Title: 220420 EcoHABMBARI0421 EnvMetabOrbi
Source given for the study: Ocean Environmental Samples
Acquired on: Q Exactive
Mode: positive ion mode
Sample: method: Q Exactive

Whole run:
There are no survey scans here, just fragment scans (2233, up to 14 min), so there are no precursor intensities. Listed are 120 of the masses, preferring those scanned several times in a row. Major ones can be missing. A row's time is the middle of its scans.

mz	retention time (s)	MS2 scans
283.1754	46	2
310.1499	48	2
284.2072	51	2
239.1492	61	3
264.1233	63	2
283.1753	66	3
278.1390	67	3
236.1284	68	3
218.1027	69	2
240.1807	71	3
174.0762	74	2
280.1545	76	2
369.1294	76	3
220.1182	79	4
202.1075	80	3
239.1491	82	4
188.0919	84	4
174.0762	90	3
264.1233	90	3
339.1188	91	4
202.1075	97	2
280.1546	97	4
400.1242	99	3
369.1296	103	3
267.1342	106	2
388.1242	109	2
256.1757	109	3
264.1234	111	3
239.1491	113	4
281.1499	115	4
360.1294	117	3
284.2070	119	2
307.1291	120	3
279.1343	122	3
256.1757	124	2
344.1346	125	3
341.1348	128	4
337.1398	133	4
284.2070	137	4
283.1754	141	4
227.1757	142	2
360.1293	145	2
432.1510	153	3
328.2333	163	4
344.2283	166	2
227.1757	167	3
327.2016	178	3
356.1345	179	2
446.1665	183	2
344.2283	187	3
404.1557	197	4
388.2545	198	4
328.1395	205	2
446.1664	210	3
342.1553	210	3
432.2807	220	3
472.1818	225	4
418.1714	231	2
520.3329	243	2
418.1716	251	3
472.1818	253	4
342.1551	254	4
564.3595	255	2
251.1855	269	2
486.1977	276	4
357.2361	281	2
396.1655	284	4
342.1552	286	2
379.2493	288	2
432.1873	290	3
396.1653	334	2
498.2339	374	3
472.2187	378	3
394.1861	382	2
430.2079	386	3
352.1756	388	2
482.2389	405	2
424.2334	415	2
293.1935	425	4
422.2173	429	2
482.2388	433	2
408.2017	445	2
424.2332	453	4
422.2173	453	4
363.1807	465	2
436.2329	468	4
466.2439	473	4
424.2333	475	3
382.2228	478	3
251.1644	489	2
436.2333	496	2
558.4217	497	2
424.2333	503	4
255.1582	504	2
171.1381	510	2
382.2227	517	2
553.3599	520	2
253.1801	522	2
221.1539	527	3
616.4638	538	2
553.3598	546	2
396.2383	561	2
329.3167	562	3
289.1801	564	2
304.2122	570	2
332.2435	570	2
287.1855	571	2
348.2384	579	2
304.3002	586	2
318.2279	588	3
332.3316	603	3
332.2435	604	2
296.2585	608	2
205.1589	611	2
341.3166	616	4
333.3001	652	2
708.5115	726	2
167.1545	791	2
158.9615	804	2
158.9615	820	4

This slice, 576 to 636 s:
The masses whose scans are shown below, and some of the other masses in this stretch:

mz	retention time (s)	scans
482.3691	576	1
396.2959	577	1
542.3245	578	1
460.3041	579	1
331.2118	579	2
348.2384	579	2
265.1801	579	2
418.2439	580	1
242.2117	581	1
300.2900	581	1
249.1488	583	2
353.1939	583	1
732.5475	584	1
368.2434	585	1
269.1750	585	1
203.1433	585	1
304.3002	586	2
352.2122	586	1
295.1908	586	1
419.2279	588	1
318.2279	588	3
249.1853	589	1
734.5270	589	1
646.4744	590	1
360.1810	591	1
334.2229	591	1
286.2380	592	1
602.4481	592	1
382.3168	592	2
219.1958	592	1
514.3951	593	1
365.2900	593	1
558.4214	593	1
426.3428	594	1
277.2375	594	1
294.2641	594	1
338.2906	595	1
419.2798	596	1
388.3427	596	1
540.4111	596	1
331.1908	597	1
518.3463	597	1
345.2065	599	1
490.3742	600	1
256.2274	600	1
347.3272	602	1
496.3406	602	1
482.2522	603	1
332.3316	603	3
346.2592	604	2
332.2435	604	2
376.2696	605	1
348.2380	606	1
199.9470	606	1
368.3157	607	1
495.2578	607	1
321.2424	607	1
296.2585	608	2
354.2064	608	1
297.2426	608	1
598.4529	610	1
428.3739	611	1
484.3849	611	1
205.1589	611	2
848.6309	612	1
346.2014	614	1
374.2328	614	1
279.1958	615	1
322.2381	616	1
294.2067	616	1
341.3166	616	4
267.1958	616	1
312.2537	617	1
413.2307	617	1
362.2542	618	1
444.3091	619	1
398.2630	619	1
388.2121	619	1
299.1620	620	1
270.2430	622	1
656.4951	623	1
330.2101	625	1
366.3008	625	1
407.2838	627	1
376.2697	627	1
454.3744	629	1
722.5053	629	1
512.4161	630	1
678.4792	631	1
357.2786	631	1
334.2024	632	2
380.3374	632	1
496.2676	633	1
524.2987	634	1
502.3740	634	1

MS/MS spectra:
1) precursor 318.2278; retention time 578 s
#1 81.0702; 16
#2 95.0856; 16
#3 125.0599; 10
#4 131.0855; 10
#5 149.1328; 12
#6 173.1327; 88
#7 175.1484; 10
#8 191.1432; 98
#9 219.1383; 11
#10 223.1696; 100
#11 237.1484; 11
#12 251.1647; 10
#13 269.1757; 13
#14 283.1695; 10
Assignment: The ion is C16H32NO5+. Confidence 1.00.
Peak assignments: 269.1757 C15H25O4+; 251.1647 C15H23O3+; 237.1484 C14H21O3+; 223.1696 C14H23O2+; 219.1383 C14H19O2+; 191.1432 C13H19O+; 175.1484 C13H19+; 173.1327 C13H17+; 149.1328 C11H17+; 131.0855 C10H11+; 125.0599 C7H9O2+; 95.0856 C7H11+; 81.0702 C6H9+

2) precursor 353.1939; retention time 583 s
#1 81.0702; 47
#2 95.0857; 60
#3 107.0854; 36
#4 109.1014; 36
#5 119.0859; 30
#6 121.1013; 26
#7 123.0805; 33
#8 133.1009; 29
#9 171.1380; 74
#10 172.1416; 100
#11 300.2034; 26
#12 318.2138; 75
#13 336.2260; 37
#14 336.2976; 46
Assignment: C17H30NaO6+; most likely C17H30O6 as [M+Na]+. No structure assigned. Another ion of the same compound would help confirm this. Confidence 0.92.
Peak assignments: 171.1380 C10H19O2+; 133.1009 C10H13+; 123.0805 C8H11O+; 121.1013 C9H13+; 119.0859 C9H11+; 109.1014 C8H13+; 107.0854 C8H11+; 95.0857 C7H11+; 81.0702 C6H9+

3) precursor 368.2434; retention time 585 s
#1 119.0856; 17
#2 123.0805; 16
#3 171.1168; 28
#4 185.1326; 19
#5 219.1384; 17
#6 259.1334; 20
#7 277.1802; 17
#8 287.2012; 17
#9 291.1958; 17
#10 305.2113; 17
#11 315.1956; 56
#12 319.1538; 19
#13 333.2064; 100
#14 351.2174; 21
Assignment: C20H34NO5+; most likely C20H30O5 as [M+NH4]+. No structure assigned. Confidence 0.99.
Peak assignments: 351.2174 C20H31O5+ (loss of NH3); 333.2064 C20H29O4+ (loss of H2O + NH3); 315.1956 C20H27O3+ (loss of 2 H2O + NH3); 305.2113 C19H29O3+ (loss of CH5NO2); 291.1958 C18H27O3+ (loss of C2H7NO2); 287.2012 C19H27O2+; 277.1802 C17H25O3+ (loss of C3H9NO2); 219.1384 C14H19O2+; 185.1326 C14H17+; 171.1168 C13H15+; 123.0805 C8H11O+; 119.0856 C9H11+

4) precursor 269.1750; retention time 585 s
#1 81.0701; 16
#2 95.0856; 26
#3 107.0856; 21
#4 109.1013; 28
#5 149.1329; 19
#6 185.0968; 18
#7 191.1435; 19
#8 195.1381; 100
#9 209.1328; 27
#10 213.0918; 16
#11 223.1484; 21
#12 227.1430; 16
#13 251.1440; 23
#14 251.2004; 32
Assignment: The ion is C15H25O4+. Another ion of the same compound would help confirm this. Confidence 0.92.
Peak assignments: 195.1381 C12H19O2+ (loss of C3H6O2); 191.1435 C13H19O+ (loss of C2H6O3); 185.0968 C13H13O+; 149.1329 C11H17+; 109.1013 C8H13+; 107.0856 C8H11+; 95.0856 C7H11+; 81.0701 C6H9+

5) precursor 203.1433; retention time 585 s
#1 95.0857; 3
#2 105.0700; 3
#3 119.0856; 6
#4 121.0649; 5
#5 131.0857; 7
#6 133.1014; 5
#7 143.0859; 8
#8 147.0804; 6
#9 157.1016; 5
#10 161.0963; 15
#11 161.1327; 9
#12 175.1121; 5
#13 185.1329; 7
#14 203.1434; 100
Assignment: The ion is C14H19O+. Possibly formed in the source. Confidence 1.00.
Peak assignments: 203.1434 C14H19O+ (precursor); 185.1329 C14H17+ (loss of H2O); 175.1121 C12H15O+ (loss of C2H4); 161.1327 C12H17+ (loss of C2H2O); 161.0963 C11H13O+ (loss of C3H6); 157.1016 C12H13+ (loss of C2H6O); 147.0804 C10H11O+ (loss of C4H8); 143.0859 C11H11+ (loss of C3H8O); 133.1014 C10H13+ (loss of C4H6O); 131.0857 C10H11+ (loss of C4H8O); 121.0649 C8H9O+ (loss of C6H10); 119.0856 C9H11+ (loss of C5H8O); 105.0700 C8H9+ (loss of C6H10O); 95.0857 C7H11+

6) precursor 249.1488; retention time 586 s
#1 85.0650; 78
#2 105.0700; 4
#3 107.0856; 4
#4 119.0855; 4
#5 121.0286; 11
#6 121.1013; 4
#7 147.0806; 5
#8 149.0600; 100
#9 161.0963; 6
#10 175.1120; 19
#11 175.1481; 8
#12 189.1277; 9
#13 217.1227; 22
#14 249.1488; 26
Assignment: The ion is C15H21O3+. Confidence 1.00.
Peak assignments: 249.1488 C15H21O3+ (precursor); 217.1227 C14H17O2+ (loss of CH4O); 189.1277 C13H17O+ (loss of C2H4O2); 175.1481 C13H19+ (loss of C2H2O3); 175.1120 C12H15O+ (loss of C3H6O2); 161.0963 C11H13O+ (loss of C4H8O2); 149.0600 C9H9O2+; 147.0806 C10H11O+; 121.0286 C7H5O2+; 107.0856 C8H11+; 85.0650 C5H9O+

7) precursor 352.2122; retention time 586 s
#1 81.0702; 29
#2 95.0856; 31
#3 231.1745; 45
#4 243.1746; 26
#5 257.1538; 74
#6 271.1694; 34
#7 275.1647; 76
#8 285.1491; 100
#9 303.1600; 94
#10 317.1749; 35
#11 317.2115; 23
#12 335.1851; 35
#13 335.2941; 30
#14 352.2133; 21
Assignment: The ion is C19H30NO5+. Confidence 1.00.
Peak assignments: 352.2133 C19H30NO5+ (precursor); 335.1851 C19H27O5+ (loss of NH3); 317.1749 C19H25O4+ (loss of H2O + NH3); 303.1600 C18H23O4+; 285.1491 C18H21O3+; 275.1647 C17H23O3+ (loss of C2H7NO2); 271.1694 C18H23O2+; 257.1538 C17H21O2+; 243.1746 C17H23O+; 231.1745 C16H23O+; 95.0856 C7H11+; 81.0702 C6H9+

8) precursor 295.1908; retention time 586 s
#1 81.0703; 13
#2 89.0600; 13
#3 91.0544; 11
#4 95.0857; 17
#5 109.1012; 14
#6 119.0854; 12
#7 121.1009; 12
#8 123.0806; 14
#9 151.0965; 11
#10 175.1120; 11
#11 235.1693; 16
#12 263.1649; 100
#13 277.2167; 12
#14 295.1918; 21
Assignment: The ion is C17H27O4+. Confidence 1.00.
Peak assignments: 295.1918 C17H27O4+ (precursor); 263.1649 C16H23O3+ (loss of CH4O); 235.1693 C15H23O2+ (loss of C2H4O2); 175.1120 C12H15O+; 151.0965 C6H15O4+; 123.0806 C8H11O+; 121.1009 C9H13+; 119.0854 C9H11+; 109.1012 C8H13+; 95.0857 C7H11+; 91.0544 C7H7+; 81.0703 C6H9+

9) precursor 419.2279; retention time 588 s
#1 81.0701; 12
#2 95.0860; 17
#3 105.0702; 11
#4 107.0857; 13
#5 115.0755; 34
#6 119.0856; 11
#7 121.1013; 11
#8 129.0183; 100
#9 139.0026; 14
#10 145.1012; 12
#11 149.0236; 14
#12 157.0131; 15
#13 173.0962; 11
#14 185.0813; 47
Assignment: C20H35O9+; most likely C20H34O9 as [M+H]+. No structure assigned. Confidence 0.91.
Candidates for C20H34O9 [M+H]+, with the chance of each: CCCCOC(=O)COC(=O)CC(O)(CC(=O)OCCCC)C(=O)OCCCC, p=0.09; CCCCOC(=O)COC(=O)C(O)(CC(=O)OCCCC)CC(=O)OCCCC, p=0.07; none of these, p=0.84
Peak assignments: 185.0813 C9H13O4+; 173.0962 C12H13O+; 157.0131 C6H5O5+; 149.0236 C8H5O3+; 145.1012 C11H13+; 129.0183 C5H5O4+; 121.1013 C9H13+; 119.0856 C9H11+; 115.0755 C6H11O2+; 107.0857 C8H11+; 105.0702 C8H9+; 95.0860 C7H11+; 81.0701 C6H9+

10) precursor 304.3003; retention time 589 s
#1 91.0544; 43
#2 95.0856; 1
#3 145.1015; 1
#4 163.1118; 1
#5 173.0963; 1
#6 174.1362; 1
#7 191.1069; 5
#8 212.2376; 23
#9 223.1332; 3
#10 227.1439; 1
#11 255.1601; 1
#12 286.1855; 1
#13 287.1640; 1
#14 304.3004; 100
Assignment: [M]+ of C21H38N: Benzododecinium, CCCCCCCCCCCC[N+](C)(C)Cc1ccccc1, or an isomer much like it. Confidence 0.95.
Peak assignments: 304.3004 C21H38N+ (precursor); 212.2376 C14H30N+ (loss of C7H8); 91.0544 C7H7+

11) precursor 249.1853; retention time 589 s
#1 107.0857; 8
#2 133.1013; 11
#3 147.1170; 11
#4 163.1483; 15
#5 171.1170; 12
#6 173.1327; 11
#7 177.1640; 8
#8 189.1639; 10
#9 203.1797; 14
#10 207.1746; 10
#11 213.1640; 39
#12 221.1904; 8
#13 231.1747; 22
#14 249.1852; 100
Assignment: The ion is C16H25O2+. Confidence 1.00.
Peak assignments: 249.1852 C16H25O2+ (precursor); 231.1747 C16H23O+ (loss of H2O); 221.1904 C15H25O+ (loss of CO); 213.1640 C16H21+ (loss of 2 H2O); 207.1746 C14H23O+ (loss of C2H2O); 203.1797 C15H23+ (loss of CH2O2); 189.1639 C14H21+ (loss of C2H4O2); 177.1640 C13H21+ (loss of C3H4O2); 173.1327 C13H17+ (loss of C3H8O2); 171.1170 C13H15+; 163.1483 C12H19+ (loss of C4H6O2); 147.1170 C11H15+; 133.1013 C10H13+; 107.0857 C8H11+

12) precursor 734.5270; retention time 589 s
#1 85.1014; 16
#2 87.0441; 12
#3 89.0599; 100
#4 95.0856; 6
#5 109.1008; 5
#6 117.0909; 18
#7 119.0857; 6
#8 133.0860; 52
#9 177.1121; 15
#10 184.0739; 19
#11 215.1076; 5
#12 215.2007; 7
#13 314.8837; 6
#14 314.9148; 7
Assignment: C35H76NO14+; most likely C35H72O14 as [M+NH4]+. No structure assigned. Confidence 0.89. Likely class: Organooxygen compounds.
Candidates for C35H72O14 [M+NH4]+, with the chance of each: CCCCCCCCCOCCOCCOCCOCCOCCOCCOCCOCCOCCOCCOCCOCCOCCO, p=0.48; none of these, p=0.52
Peak assignments: 215.2007 C13H27O2+; 215.1076 C14H15O2+; 177.1121 C8H17O4+; 133.0860 C6H13O3+; 119.0857 C9H11+; 117.0909 C6H13O2+; 109.1008 C8H13+; 95.0856 C7H11+; 89.0599 C4H9O2+; 87.0441 C4H7O2+; 85.1014 C6H13+

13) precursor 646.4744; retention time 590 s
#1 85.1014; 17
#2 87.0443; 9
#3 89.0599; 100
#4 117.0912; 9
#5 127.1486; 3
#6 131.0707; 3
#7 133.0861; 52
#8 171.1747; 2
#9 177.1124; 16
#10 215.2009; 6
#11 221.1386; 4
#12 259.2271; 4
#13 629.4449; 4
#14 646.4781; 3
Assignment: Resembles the [M+NH4]+ spectrum of Polidocanol (CCCCCCCCCCCCOCCOCCOCCOCCOCCOCCOCCOCCOCCO, m/z 600.4681); the precursor differs by +CH2O2. That gives C31H64O12 ([M+NH4]+). The scaffold is a hypothesis.
Peak assignments: 646.4781 C31H68NO12+ (precursor); 259.2271 C15H31O3+; 221.1386 C10H21O5+; 215.2009 C13H27O2+; 177.1124 C8H17O4+; 133.0861 C6H13O3+; 131.0707 C6H11O3+; 127.1486 C9H19+; 117.0912 C6H13O2+; 89.0599 C4H9O2+; 87.0443 C4H7O2+; 85.1014 C6H13+

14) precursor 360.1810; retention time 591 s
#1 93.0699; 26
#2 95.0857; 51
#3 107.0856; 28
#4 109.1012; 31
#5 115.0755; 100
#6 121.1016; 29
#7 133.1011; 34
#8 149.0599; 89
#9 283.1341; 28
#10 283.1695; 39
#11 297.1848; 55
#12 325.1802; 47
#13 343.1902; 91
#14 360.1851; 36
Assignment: The ion is C20H26NO5+. Confidence 0.93.
Peak assignments: 360.1851 C20H26NO5+ (precursor); 283.1695 C19H23O2+ (loss of CH3NO3); 283.1341 C18H19O3+ (loss of C2H7NO2); 149.0599 C9H9O2+; 133.1011 C10H13+; 121.1016 C9H13+; 115.0755 C6H11O2+; 109.1012 C8H13+; 107.0856 C8H11+; 95.0857 C7H11+; 93.0699 C7H9+

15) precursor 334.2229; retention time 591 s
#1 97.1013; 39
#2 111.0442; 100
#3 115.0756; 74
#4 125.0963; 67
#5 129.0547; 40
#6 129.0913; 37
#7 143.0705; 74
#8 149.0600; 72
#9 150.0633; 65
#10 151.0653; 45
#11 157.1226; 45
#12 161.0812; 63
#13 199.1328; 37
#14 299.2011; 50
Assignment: C16H32NO6+; most likely C16H28O6 as [M+NH4]+. No structure assigned. Confidence 0.95.
Peak assignments: 199.1328 C11H19O3+; 161.0812 C7H13O4+; 157.1226 C9H17O2+; 149.0600 C9H9O2+; 143.0705 C7H11O3+; 129.0913 C7H13O2+; 129.0547 C6H9O3+; 125.0963 C8H13O+; 115.0756 C6H11O2+; 111.0442 C6H7O2+; 97.1013 C7H13+

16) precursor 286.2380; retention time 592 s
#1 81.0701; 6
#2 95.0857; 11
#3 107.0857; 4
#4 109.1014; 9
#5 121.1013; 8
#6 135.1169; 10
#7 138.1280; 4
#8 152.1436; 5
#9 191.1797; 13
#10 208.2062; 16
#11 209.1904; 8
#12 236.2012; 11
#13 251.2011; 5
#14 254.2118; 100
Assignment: The ion is C16H32NO3+. Confidence 1.00.
Peak assignments: 254.2118 C15H28NO2+ (loss of CH4O); 251.2011 C16H27O2+ (loss of H2O + NH3); 236.2012 C15H26NO+; 209.1904 C14H25O+ (loss of C2H7NO2); 208.2062 C14H26N+ (loss of C2H6O3); 191.1797 C14H23+; 152.1436 C10H18N+; 135.1169 C10H15+; 121.1013 C9H13+; 109.1014 C8H13+; 107.0857 C8H11+; 95.0857 C7H11+; 81.0701 C6H9+

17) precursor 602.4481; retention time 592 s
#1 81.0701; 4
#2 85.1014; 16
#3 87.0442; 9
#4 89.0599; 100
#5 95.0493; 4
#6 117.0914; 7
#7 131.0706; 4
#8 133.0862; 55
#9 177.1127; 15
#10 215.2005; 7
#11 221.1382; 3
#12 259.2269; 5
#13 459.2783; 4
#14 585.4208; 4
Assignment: C29H64NO11+; most likely C29H60O11 as [M+NH4]+. No structure assigned. Confidence 0.95.
Candidates for C29H60O11 [M+NH4]+, with the chance of each: CCCCCCCCCOCCOCCOCCOCCOCCOCCOCCOCCOCCOCCO, p=0.49; none of these, p=0.51
Peak assignments: 585.4208 C29H61O11+ (loss of NH3); 259.2269 C15H31O3+; 215.2005 C13H27O2+; 177.1127 C8H17O4+; 133.0862 C6H13O3+; 117.0914 C6H13O2+; 89.0599 C4H9O2+; 87.0442 C4H7O2+; 85.1014 C6H13+

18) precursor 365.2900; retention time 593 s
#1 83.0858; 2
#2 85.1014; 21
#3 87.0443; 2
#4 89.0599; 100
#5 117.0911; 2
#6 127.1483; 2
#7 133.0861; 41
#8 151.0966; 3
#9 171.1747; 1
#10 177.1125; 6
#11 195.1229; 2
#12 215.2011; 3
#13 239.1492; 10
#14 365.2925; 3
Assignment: The ion is C19H41O6+. Confidence 1.00. Likely class: Organooxygen compounds.
Peak assignments: 365.2925 C19H41O6+ (precursor); 239.1492 C10H23O6+; 177.1125 C8H17O4+; 133.0861 C6H13O3+; 89.0599 C4H9O2+; 85.1014 C6H13+

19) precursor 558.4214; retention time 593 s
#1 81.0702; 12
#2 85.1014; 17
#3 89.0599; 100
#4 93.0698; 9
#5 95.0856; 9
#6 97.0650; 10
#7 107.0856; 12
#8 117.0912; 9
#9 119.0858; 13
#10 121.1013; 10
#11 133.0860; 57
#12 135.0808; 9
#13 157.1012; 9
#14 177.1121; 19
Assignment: C27H60NO10+; most likely C27H56O10 as [M+NH4]+. No structure assigned. Confidence 0.96.
Candidates for C27H56O10 [M+NH4]+, with the chance of each: CCCCCCCCCOCCOCCOCCOCCOCCOCCOCCOCCOCCO, p=0.19; none of these, p=0.81
Peak assignments: 177.1121 C8H17O4+; 157.1012 C12H13+; 135.0808 C9H11O+; 133.0860 C6H13O3+; 121.1013 C9H13+; 119.0858 C9H11+; 117.0912 C6H13O2+; 107.0856 C8H11+; 97.0650 C6H9O+; 95.0856 C7H11+; 93.0698 C7H9+; 89.0599 C4H9O2+; 85.1014 C6H13+; 81.0702 C6H9+

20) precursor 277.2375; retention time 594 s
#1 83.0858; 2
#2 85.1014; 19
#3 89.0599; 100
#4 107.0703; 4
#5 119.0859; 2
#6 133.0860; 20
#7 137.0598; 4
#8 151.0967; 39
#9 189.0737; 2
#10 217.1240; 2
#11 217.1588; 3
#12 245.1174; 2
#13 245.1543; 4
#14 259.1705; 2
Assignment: Likely 2-[2-(2-nonoxyethoxy)ethoxy]ethanol, CCCCCCCCCOCCOCCOCCO (C15H32O4, [M+H]+). Confidence 0.72.
Candidates for C15H32O4 [M+H]+, with the chance of each: 2-[2-(2-nonoxyethoxy)ethoxy]ethanol, CCCCCCCCCOCCOCCOCCO, p=0.72; 2-[2-[2-(2-methyloctoxy)ethoxy]ethoxy]ethanol, CCCCCCC(C)COCCOCCOCCO, p=0.03; none of these, p=0.25
Peak assignments: 151.0967 C6H15O4+; 107.0703 C4H11O3+; 85.1014 C6H13+

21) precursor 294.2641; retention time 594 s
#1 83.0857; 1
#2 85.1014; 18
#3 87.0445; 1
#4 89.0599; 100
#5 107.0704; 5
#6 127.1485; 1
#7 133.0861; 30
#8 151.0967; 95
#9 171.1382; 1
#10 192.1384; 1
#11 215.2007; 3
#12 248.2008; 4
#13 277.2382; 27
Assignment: Elutes with scan 20, and together they fit one molecule, C15H32O4, as [M+H]+ there and [M+NH4]+ here. That would make the ion C15H36NO4+.
Candidates for C15H32O4 [M+NH4]+, with the chance of each: 2-[2-(2-nonoxyethoxy)ethoxy]ethanol, CCCCCCCCCOCCOCCOCCO, p=0.45; 2-[2-[2-(7-methyloctoxy)ethoxy]ethoxy]ethanol, CC(C)CCCCCCOCCOCCOCCO, p=0.04; none of these, p=0.51
Peak assignments: 277.2382 C15H33O4+ (loss of NH3); 151.0967 C6H15O4+; 107.0704 C4H11O3+; 85.1014 C6H13+

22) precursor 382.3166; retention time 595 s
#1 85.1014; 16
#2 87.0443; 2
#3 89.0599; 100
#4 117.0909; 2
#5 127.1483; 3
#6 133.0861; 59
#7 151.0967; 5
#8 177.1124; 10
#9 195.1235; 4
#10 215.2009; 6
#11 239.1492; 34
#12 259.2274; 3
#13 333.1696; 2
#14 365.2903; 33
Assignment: C19H44NO6+; most likely C19H40O6 as [M+NH4]+. No structure assigned. Confidence 1.00. Likely class: Organooxygen compounds.
Peak assignments: 365.2903 C19H41O6+ (loss of NH3); 239.1492 C10H23O6+; 177.1124 C8H17O4+; 151.0967 C6H15O4+; 133.0861 C6H13O3+; 89.0599 C4H9O2+; 85.1014 C6H13+

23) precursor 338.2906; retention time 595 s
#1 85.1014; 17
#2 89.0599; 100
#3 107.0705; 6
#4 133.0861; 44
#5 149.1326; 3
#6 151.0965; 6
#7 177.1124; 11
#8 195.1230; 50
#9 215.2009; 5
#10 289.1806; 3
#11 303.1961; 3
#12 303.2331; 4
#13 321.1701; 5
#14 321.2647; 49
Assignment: C17H40NO5+; most likely C17H36O5 as [M+NH4]+. No structure assigned. Confidence 0.98.
Candidates for C17H36O5 [M+NH4]+, with the chance of each: 2-[2-[2-(2-nonoxyethoxy)ethoxy]ethoxy]ethanol, CCCCCCCCCOCCOCCOCCOCCO, p=0.34; 2-[2-[2-[2-(7-methyloctoxy)ethoxy]ethoxy]ethoxy]ethanol, CC(C)CCCCCCOCCOCCOCCOCCO, p=0.06; none of these, p=0.60
Peak assignments: 321.2647 C17H37O5+ (loss of NH3); 195.1230 C8H19O5+; 151.0965 C6H15O4+; 107.0705 C4H11O3+; 85.1014 C6H13+

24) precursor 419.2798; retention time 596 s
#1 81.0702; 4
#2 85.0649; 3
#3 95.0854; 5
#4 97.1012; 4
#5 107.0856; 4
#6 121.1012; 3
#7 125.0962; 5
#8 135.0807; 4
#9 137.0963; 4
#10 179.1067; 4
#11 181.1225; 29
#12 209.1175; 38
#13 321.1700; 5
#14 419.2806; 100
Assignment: The ion is C25H39O5+. Confidence 1.00.
Peak assignments: 419.2806 C25H39O5+ (precursor); 321.1700 C18H25O5+ (loss of C7H14); 209.1175 C12H17O3+; 181.1225 C11H17O2+; 179.1067 C11H15O2+; 137.0963 C9H13O+; 135.0807 C9H11O+; 125.0962 C8H13O+; 121.1012 C9H13+; 107.0856 C8H11+; 97.1012 C7H13+; 95.0854 C7H11+; 85.0649 C5H9O+; 81.0702 C6H9+

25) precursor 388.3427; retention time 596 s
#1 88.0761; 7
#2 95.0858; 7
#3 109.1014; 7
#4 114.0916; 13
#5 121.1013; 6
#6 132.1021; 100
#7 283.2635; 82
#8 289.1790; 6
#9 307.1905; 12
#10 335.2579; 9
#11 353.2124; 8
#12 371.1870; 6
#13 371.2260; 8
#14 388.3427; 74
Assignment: C22H46NO4+; most likely C22H45NO4 as [M+H]+. No structure assigned. Confidence 0.93. Likely class: Fatty Acyls.
Candidates for C22H45NO4 [M+H]+, with the chance of each: 2-[bis(2-hydroxyethyl)amino]ethyl hexadecanoate, CCCCCCCCCCCCCCCC(=O)OCCN(CCO)CCO, p=0.43; none of these, p=0.57
Peak assignments: 388.3427 C22H46NO4+ (precursor); 283.2635 C18H35O2+; 132.1021 C6H14NO2+; 121.1013 C9H13+; 114.0916 C6H12NO+; 109.1014 C8H13+; 95.0858 C7H11+; 88.0761 C4H10NO+

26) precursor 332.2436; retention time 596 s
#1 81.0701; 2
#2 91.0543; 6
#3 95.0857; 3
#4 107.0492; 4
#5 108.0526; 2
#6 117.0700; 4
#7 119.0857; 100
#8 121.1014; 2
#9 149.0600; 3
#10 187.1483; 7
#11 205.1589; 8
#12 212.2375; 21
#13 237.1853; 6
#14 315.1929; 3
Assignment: The ion is C17H34NO5+. This scan alone may not settle the call. Confidence 0.95.
Peak assignments: 237.1853 C15H25O2+; 212.2375 C14H30N+; 205.1589 C14H21O+; 187.1483 C14H19+; 119.0857 C9H11+; 107.0492 C7H7O+; 91.0543 C7H7+

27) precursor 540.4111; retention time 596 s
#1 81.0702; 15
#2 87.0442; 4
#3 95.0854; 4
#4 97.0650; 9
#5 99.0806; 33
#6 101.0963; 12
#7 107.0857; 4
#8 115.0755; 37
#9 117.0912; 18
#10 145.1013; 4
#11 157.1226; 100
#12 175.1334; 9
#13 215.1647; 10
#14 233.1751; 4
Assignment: C27H58NO9+; most likely C27H54O9 as [M+NH4]+. No structure assigned. Confidence 0.94.
Candidates for C27H54O9 [M+NH4]+, with the chance of each: C=CCOCC(C)OCC(C)OCC(C)OCC(C)OCC(C)OCC(C)OCC(C)OCC(C)O (in silico), p=0.20; none of these, p=0.80
Peak assignments: 215.1647 C12H23O3+; 175.1334 C9H19O3+; 157.1226 C9H17O2+; 117.0912 C6H13O2+; 115.0755 C6H11O2+; 101.0963 C6H13O+; 99.0806 C6H11O+; 97.0650 C6H9O+; 87.0442 C4H7O2+; 81.0702 C6H9+

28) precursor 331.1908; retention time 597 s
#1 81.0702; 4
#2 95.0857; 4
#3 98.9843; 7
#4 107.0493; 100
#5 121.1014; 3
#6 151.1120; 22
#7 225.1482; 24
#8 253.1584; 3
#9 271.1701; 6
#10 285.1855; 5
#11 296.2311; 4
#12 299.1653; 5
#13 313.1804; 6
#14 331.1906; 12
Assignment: The ion is C20H27O4+. Confidence 1.00.
Peak assignments: 331.1906 C20H27O4+ (precursor); 313.1804 C20H25O3+ (loss of H2O); 299.1653 C19H23O3+ (loss of CH4O); 285.1855 C19H25O2+ (loss of CH2O2); 271.1701 C18H23O2+ (loss of C2H4O2); 225.1482 C13H21O3+; 151.1120 C10H15O+; 107.0493 C7H7O+; 95.0857 C7H11+; 81.0702 C6H9+

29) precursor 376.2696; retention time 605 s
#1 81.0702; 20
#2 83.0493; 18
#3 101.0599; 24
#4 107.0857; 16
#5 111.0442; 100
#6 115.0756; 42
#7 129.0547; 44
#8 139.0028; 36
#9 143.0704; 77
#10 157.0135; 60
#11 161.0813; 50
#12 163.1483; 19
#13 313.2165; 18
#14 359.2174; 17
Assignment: C19H38NO6+; most likely C19H34O6 as [M+NH4]+. No structure assigned. Confidence 0.94. Likely class: Fatty Acyls.
Peak assignments: 163.1483 C12H19+; 161.0813 C7H13O4+; 157.0135 C6H5O5+; 143.0704 C7H11O3+; 129.0547 C6H9O3+; 115.0756 C6H11O2+; 111.0442 C6H7O2+; 107.0857 C8H11+; 101.0599 C5H9O2+; 83.0493 C5H7O+; 81.0702 C6H9+

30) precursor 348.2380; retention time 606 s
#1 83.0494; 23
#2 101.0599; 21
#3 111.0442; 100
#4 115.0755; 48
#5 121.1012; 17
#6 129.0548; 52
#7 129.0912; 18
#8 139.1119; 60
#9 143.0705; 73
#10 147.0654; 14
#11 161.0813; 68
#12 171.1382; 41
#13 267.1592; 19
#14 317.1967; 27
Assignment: C17H34NO6+; most likely C17H30O6 as [M+NH4]+. No structure assigned. Confidence 0.98.
Peak assignments: 317.1967 C16H29O6+ (loss of CH5N); 267.1592 C15H23O4+; 171.1382 C10H19O2+; 161.0813 C7H13O4+; 147.0654 C6H11O4+; 143.0705 C7H11O3+; 139.1119 C9H15O+; 129.0912 C7H13O2+; 129.0548 C6H9O3+; 121.1012 C9H13+; 115.0755 C6H11O2+; 111.0442 C6H7O2+; 101.0599 C5H9O2+; 83.0494 C5H7O+

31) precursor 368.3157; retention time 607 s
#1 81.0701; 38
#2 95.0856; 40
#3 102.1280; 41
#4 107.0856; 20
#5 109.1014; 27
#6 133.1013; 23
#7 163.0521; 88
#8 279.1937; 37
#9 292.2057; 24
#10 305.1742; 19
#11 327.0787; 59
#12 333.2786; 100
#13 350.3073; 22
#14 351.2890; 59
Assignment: Tentative composition C22H42NO3+. Confidence 0.87.
Peak assignments: 351.2890 C22H39O3+ (loss of NH3); 333.2786 C22H37O2+ (loss of H2O + NH3); 133.1013 C10H13+; 109.1014 C8H13+; 107.0856 C8H11+; 102.1280 C6H16N+; 95.0856 C7H11+; 81.0701 C6H9+

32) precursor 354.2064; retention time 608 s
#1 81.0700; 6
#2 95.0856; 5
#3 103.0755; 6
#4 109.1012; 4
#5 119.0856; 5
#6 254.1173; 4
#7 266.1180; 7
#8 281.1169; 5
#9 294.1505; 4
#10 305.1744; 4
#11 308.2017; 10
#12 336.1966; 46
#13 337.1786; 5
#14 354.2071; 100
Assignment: The ion is C22H28NO3+. Confidence 1.00.
Peak assignments: 354.2071 C22H28NO3+ (precursor); 336.1966 C22H26NO2+ (loss of H2O); 308.2017 C21H26NO+ (loss of CH2O2); 281.1169 C18H17O3+ (loss of C4H11N); 266.1180 C17H16NO2+ (loss of C5H12O); 254.1173 C16H16NO2+; 119.0856 C9H11+; 109.1012 C8H13+; 103.0755 C5H11O2+; 95.0856 C7H11+; 81.0700 C6H9+

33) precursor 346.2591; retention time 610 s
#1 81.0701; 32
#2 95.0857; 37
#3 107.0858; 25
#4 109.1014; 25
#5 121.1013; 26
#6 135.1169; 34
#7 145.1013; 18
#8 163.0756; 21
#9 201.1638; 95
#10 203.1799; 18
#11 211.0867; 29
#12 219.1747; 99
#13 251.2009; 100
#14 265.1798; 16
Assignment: C18H36NO5+; most likely C18H32O5 as [M+NH4]+. No structure assigned. Confidence 0.96.
Peak assignments: 265.1798 C16H25O3+; 251.2009 C16H27O2+; 219.1747 C15H23O+; 203.1799 C15H23+; 201.1638 C15H21+; 163.0756 C10H11O2+; 145.1013 C11H13+; 135.1169 C10H15+; 121.1013 C9H13+; 109.1014 C8H13+; 107.0858 C8H11+; 95.0857 C7H11+; 81.0701 C6H9+

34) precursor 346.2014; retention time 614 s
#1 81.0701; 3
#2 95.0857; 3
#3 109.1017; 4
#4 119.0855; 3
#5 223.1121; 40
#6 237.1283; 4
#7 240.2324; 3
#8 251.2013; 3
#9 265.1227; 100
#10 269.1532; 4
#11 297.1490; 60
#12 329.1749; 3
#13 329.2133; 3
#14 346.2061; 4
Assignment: C20H28NO4+; most likely C20H24O4 as [M+NH4]+. No structure assigned. Confidence 0.87.
Peak assignments: 297.1490 C19H21O3+; 265.1227 C18H17O2+; 109.1017 C8H13+

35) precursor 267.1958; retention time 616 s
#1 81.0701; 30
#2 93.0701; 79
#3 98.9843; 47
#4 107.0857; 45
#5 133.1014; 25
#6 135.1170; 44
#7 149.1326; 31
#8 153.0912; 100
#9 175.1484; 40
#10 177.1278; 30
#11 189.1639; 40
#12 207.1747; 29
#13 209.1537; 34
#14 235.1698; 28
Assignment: The ion is C16H27O3+. Confidence 1.00.
Candidates for C16H26O3 [M+H]+, with the chance of each: COC(=O)C=C(C)CCC=C(C)CCC1OC1(C)C, p=0.16; none of these, p=0.84
Peak assignments: 235.1698 C15H23O2+ (loss of CH4O); 209.1537 C13H21O2+ (loss of C3H6O); 207.1747 C14H23O+ (loss of C2H4O2); 189.1639 C14H21+ (loss of C2H6O3); 177.1278 C12H17O+ (loss of C4H10O2); 175.1484 C13H19+ (loss of C3H8O3); 153.0912 C9H13O2+; 149.1326 C11H17+; 135.1170 C10H15+; 133.1014 C10H13+; 107.0857 C8H11+; 93.0701 C7H9+; 81.0701 C6H9+

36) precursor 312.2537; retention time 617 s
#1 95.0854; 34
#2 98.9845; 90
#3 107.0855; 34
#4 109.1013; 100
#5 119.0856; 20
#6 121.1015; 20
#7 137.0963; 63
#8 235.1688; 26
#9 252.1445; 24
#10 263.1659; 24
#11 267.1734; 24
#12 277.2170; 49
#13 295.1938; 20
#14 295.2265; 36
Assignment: The ion is C18H34NO3+. Confidence 0.97.
Peak assignments: 295.2265 C18H31O3+ (loss of NH3); 277.2170 C18H29O2+ (loss of H2O + NH3); 235.1688 C15H23O2+; 137.0963 C9H13O+; 121.1015 C9H13+; 119.0856 C9H11+; 109.1013 C8H13+; 107.0855 C8H11+; 95.0854 C7H11+

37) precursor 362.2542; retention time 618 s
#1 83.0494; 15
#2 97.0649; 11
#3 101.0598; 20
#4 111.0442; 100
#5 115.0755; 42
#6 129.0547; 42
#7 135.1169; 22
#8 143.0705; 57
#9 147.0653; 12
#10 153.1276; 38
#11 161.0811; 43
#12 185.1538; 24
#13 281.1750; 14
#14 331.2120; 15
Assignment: The ion is C18H36NO6+. Confidence 1.00.
Peak assignments: 331.2120 C17H31O6+ (loss of CH5N); 281.1750 C16H25O4+; 185.1538 C11H21O2+; 161.0811 C7H13O4+; 153.1276 C10H17O+; 147.0653 C6H11O4+; 143.0705 C7H11O3+; 135.1169 C10H15+; 129.0547 C6H9O3+; 115.0755 C6H11O2+; 111.0442 C6H7O2+; 101.0598 C5H9O2+; 97.0649 C6H9O+; 83.0494 C5H7O+

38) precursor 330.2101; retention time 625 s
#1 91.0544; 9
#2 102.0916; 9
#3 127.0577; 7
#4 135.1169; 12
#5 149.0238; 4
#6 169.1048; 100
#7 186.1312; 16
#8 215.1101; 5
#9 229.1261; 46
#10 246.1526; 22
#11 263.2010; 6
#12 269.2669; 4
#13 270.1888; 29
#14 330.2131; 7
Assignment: C17H32NO3S+; most likely C17H31NO3S as [M+H]+. No structure assigned. Confidence 0.90. Likely class: Carboxylic acids and derivatives.
Peak assignments: 330.2131 C17H32NO3S+ (precursor); 270.1888 C15H28NOS+ (loss of C2H4O2); 263.2010 C17H27O2+; 246.1526 C12H24NO2S+ (loss of C5H8O); 229.1261 C12H21O2S+; 215.1101 C11H19O2S+; 186.1312 C10H20NS+; 169.1048 C10H17S+; 135.1169 C10H15+; 127.0577 C7H11S+; 102.0916 C5H12NO+; 91.0544 C7H7+

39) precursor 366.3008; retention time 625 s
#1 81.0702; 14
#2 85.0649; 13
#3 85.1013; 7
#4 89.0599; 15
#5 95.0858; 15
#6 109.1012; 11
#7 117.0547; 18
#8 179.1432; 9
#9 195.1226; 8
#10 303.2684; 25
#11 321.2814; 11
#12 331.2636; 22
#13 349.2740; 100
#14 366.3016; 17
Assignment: The ion is C22H40NO3+. Confidence 1.00.
Peak assignments: 366.3016 C22H40NO3+ (precursor); 349.2740 C22H37O3+ (loss of NH3); 331.2636 C22H35O2+ (loss of H2O + NH3); 303.2684 C21H35O+ (loss of CH5NO2); 179.1432 C12H19O+; 117.0547 C5H9O3+; 109.1012 C8H13+; 95.0858 C7H11+; 85.1013 C6H13+; 85.0649 C5H9O+; 81.0702 C6H9+

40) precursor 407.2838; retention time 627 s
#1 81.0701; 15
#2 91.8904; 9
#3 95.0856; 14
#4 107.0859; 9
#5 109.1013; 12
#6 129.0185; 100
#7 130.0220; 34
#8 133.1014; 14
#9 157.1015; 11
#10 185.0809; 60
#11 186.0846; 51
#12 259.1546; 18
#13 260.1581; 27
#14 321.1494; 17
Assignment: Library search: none. No formula scored well. Fragments with one fitting formula: 157.1015 C12H13+, 133.1014 C10H13+, 129.0185 C5H5O4+, 109.1013 C8H13+, 107.0859 C8H11+, 95.0856 C7H11+, 81.0701 C6H9+.

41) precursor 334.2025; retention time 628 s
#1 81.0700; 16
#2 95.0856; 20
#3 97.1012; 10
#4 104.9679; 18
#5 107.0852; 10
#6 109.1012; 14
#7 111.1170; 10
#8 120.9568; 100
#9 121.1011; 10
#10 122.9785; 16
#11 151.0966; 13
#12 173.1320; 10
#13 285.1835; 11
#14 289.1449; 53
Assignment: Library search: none. No formula scored well. Neutral losses: C2H7N to 289.1449. Fragments with one fitting formula: 151.0966 C6H15O4+, 121.1011 C9H13+, 111.1170 C8H15+, 109.1012 C8H13+, 107.0852 C8H11+, 97.1012 C7H13+, 95.0856 C7H11+, 81.0700 C6H9+.

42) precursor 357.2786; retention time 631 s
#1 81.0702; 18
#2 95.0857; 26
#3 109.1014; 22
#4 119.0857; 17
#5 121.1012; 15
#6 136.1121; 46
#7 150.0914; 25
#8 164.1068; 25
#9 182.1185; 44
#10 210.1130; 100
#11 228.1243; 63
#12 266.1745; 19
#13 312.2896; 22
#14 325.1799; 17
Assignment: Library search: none. No formula scored well. Fragments with one fitting formula: 150.0914 C9H12NO+, 136.1121 C9H14N+, 121.1012 C9H13+, 119.0857 C9H11+, 109.1014 C8H13+, 95.0857 C7H11+, 81.0702 C6H9+.

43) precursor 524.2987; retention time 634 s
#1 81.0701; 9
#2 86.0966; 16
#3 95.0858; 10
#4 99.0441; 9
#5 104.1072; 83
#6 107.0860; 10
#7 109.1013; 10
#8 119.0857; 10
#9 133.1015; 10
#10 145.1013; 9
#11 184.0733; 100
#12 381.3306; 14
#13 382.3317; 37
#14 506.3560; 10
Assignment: A weak lead: PC 16:1;O, C24H46NO9P, [M+H]+. Confidence 0.57.
Peak assignments: 382.3317 C23H44NO3+; 184.0733 C5H15NO4P+; 145.1013 C11H13+; 133.1015 C10H13+; 119.0857 C9H11+; 109.1013 C8H13+; 107.0860 C8H11+; 104.1072 C5H14NO+; 99.0441 C5H7O2+; 95.0858 C7H11+; 86.0966 C5H12N+; 81.0701 C6H9+

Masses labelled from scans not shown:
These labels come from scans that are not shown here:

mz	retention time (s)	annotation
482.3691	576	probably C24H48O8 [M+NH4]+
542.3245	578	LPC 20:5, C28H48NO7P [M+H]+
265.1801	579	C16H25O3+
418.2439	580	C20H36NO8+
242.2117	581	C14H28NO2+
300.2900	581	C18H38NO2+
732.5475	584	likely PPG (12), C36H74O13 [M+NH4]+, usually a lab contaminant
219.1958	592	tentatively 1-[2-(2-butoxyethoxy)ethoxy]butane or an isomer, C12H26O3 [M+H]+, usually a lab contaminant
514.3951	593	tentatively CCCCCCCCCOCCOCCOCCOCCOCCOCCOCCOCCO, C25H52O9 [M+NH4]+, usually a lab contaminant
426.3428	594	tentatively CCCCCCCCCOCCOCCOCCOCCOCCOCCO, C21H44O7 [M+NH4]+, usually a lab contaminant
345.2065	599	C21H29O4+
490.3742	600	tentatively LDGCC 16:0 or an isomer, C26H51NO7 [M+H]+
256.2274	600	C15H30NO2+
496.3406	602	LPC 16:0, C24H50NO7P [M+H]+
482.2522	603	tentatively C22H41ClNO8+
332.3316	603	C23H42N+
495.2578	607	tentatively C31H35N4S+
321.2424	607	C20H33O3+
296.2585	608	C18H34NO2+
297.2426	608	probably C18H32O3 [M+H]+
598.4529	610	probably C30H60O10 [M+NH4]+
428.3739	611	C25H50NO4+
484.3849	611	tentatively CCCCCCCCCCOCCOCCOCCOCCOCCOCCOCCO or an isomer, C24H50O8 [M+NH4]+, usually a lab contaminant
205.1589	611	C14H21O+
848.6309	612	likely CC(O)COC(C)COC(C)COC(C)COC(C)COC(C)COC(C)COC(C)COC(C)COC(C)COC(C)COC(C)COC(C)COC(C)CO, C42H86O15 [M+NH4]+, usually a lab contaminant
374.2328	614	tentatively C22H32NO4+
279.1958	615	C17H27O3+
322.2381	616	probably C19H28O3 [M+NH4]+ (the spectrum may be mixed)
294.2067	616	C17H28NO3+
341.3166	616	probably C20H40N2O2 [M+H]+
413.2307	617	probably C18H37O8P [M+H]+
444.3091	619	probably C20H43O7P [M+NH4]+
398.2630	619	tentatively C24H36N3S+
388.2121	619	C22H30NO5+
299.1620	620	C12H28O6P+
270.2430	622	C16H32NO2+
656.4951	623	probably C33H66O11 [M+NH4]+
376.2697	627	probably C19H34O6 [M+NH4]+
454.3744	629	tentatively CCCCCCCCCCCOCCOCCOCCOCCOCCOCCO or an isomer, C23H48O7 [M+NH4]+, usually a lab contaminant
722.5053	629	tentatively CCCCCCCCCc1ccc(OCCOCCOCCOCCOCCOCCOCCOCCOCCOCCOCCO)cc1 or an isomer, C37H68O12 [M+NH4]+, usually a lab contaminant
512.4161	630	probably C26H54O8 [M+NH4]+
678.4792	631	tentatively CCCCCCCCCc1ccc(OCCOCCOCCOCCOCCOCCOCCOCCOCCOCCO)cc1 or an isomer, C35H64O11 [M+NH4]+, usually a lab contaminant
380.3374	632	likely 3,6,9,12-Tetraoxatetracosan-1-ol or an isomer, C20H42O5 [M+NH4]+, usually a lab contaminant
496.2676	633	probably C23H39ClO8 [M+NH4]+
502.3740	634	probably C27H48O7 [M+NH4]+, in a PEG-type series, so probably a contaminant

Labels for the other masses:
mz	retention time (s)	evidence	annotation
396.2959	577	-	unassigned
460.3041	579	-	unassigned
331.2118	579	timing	probably [M+H]+ of the molecule that gives 353.1939 (C17H30O6)
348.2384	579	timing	probably [M+NH4]+ of the molecule that gives 353.1939 (C17H30O6)
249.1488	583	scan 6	C15H21O3+
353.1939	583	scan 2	probably C17H30O6 [M+Na]+
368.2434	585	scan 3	probably C20H30O5 [M+NH4]+
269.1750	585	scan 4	probably C15H25O4+
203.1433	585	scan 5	C14H19O+
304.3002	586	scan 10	Benzododecinium or an isomer, C21H38N [M]+, usually a lab contaminant
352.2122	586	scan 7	C19H30NO5+
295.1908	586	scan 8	C17H27O4+
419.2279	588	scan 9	probably C20H34O9 [M+H]+
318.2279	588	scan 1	C16H32NO5+
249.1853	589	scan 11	C16H25O2+
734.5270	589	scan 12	probably C35H72O14 [M+NH4]+
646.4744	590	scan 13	probably C31H64O12 [M+NH4]+, in a PEG-type series, so probably a contaminant
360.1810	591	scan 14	C20H26NO5+
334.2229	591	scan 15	probably C16H28O6 [M+NH4]+
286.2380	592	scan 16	C16H32NO3+
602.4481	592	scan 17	probably C29H60O11 [M+NH4]+, in a PEG-type series, so probably a contaminant
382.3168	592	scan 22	probably C19H40O6 [M+NH4]+, in a PEG-type series, so probably a contaminant
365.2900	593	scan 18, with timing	probably [M+H]+ of the molecule that gives 382.3168 (C19H40O6), in a PEG-type series, so probably a contaminant
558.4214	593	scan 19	probably C27H56O10 [M+NH4]+, in a PEG-type series, so probably a contaminant
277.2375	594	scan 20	likely 2-[2-(2-nonoxyethoxy)ethoxy]ethanol, C15H32O4 [M+H]+, usually a lab contaminant
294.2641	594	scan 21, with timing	probably [M+NH4]+ of the molecule that gives 277.2375 (likely 2-[2-(2-nonoxyethoxy)ethoxy]ethanol), usually a lab contaminant
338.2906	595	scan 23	probably C17H36O5 [M+NH4]+, in a PEG-type series, so probably a contaminant
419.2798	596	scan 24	C25H39O5+
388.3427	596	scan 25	probably C22H45NO4 [M+H]+
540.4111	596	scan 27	probably C27H54O9 [M+NH4]+
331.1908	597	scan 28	C20H27O4+
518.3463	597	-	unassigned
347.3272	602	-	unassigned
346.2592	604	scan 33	probably C18H32O5 [M+NH4]+
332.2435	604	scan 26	probably C17H34NO5+
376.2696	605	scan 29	probably C19H34O6 [M+NH4]+
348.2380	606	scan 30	probably C17H30O6 [M+NH4]+
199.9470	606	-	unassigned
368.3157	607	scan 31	tentatively C22H42NO3+
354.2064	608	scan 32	C22H28NO3+
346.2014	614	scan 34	probably C20H24O4 [M+NH4]+
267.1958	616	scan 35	C16H27O3+
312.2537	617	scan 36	C18H34NO3+
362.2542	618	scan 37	C18H36NO6+
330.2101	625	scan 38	probably C17H31NO3S [M+H]+
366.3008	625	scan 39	C22H40NO3+
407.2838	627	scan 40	unassigned
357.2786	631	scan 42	unassigned
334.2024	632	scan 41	unassigned
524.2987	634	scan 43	tentatively PC 16:1;O, C24H46NO9P [M+H]+

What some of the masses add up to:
- At 583 s, 3 masses probably come from one molecule, C17H30O6: 353.1939 [M+Na]+, 331.2118 [M+H]+ and 348.2384 [M+NH4]+.
- At 592 s, 2 masses probably come from one molecule, C19H40O6, in a PEG-type series, so probably a contaminant: 382.3168 [M+NH4]+ and 365.2900 [M+H]+.
- At 594 s, 2 masses probably come from one molecule, likely 2-[2-(2-nonoxyethoxy)ethoxy]ethanol (C15H32O4), usually a lab contaminant: 277.2375 [M+H]+ and 294.2641 [M+NH4]+.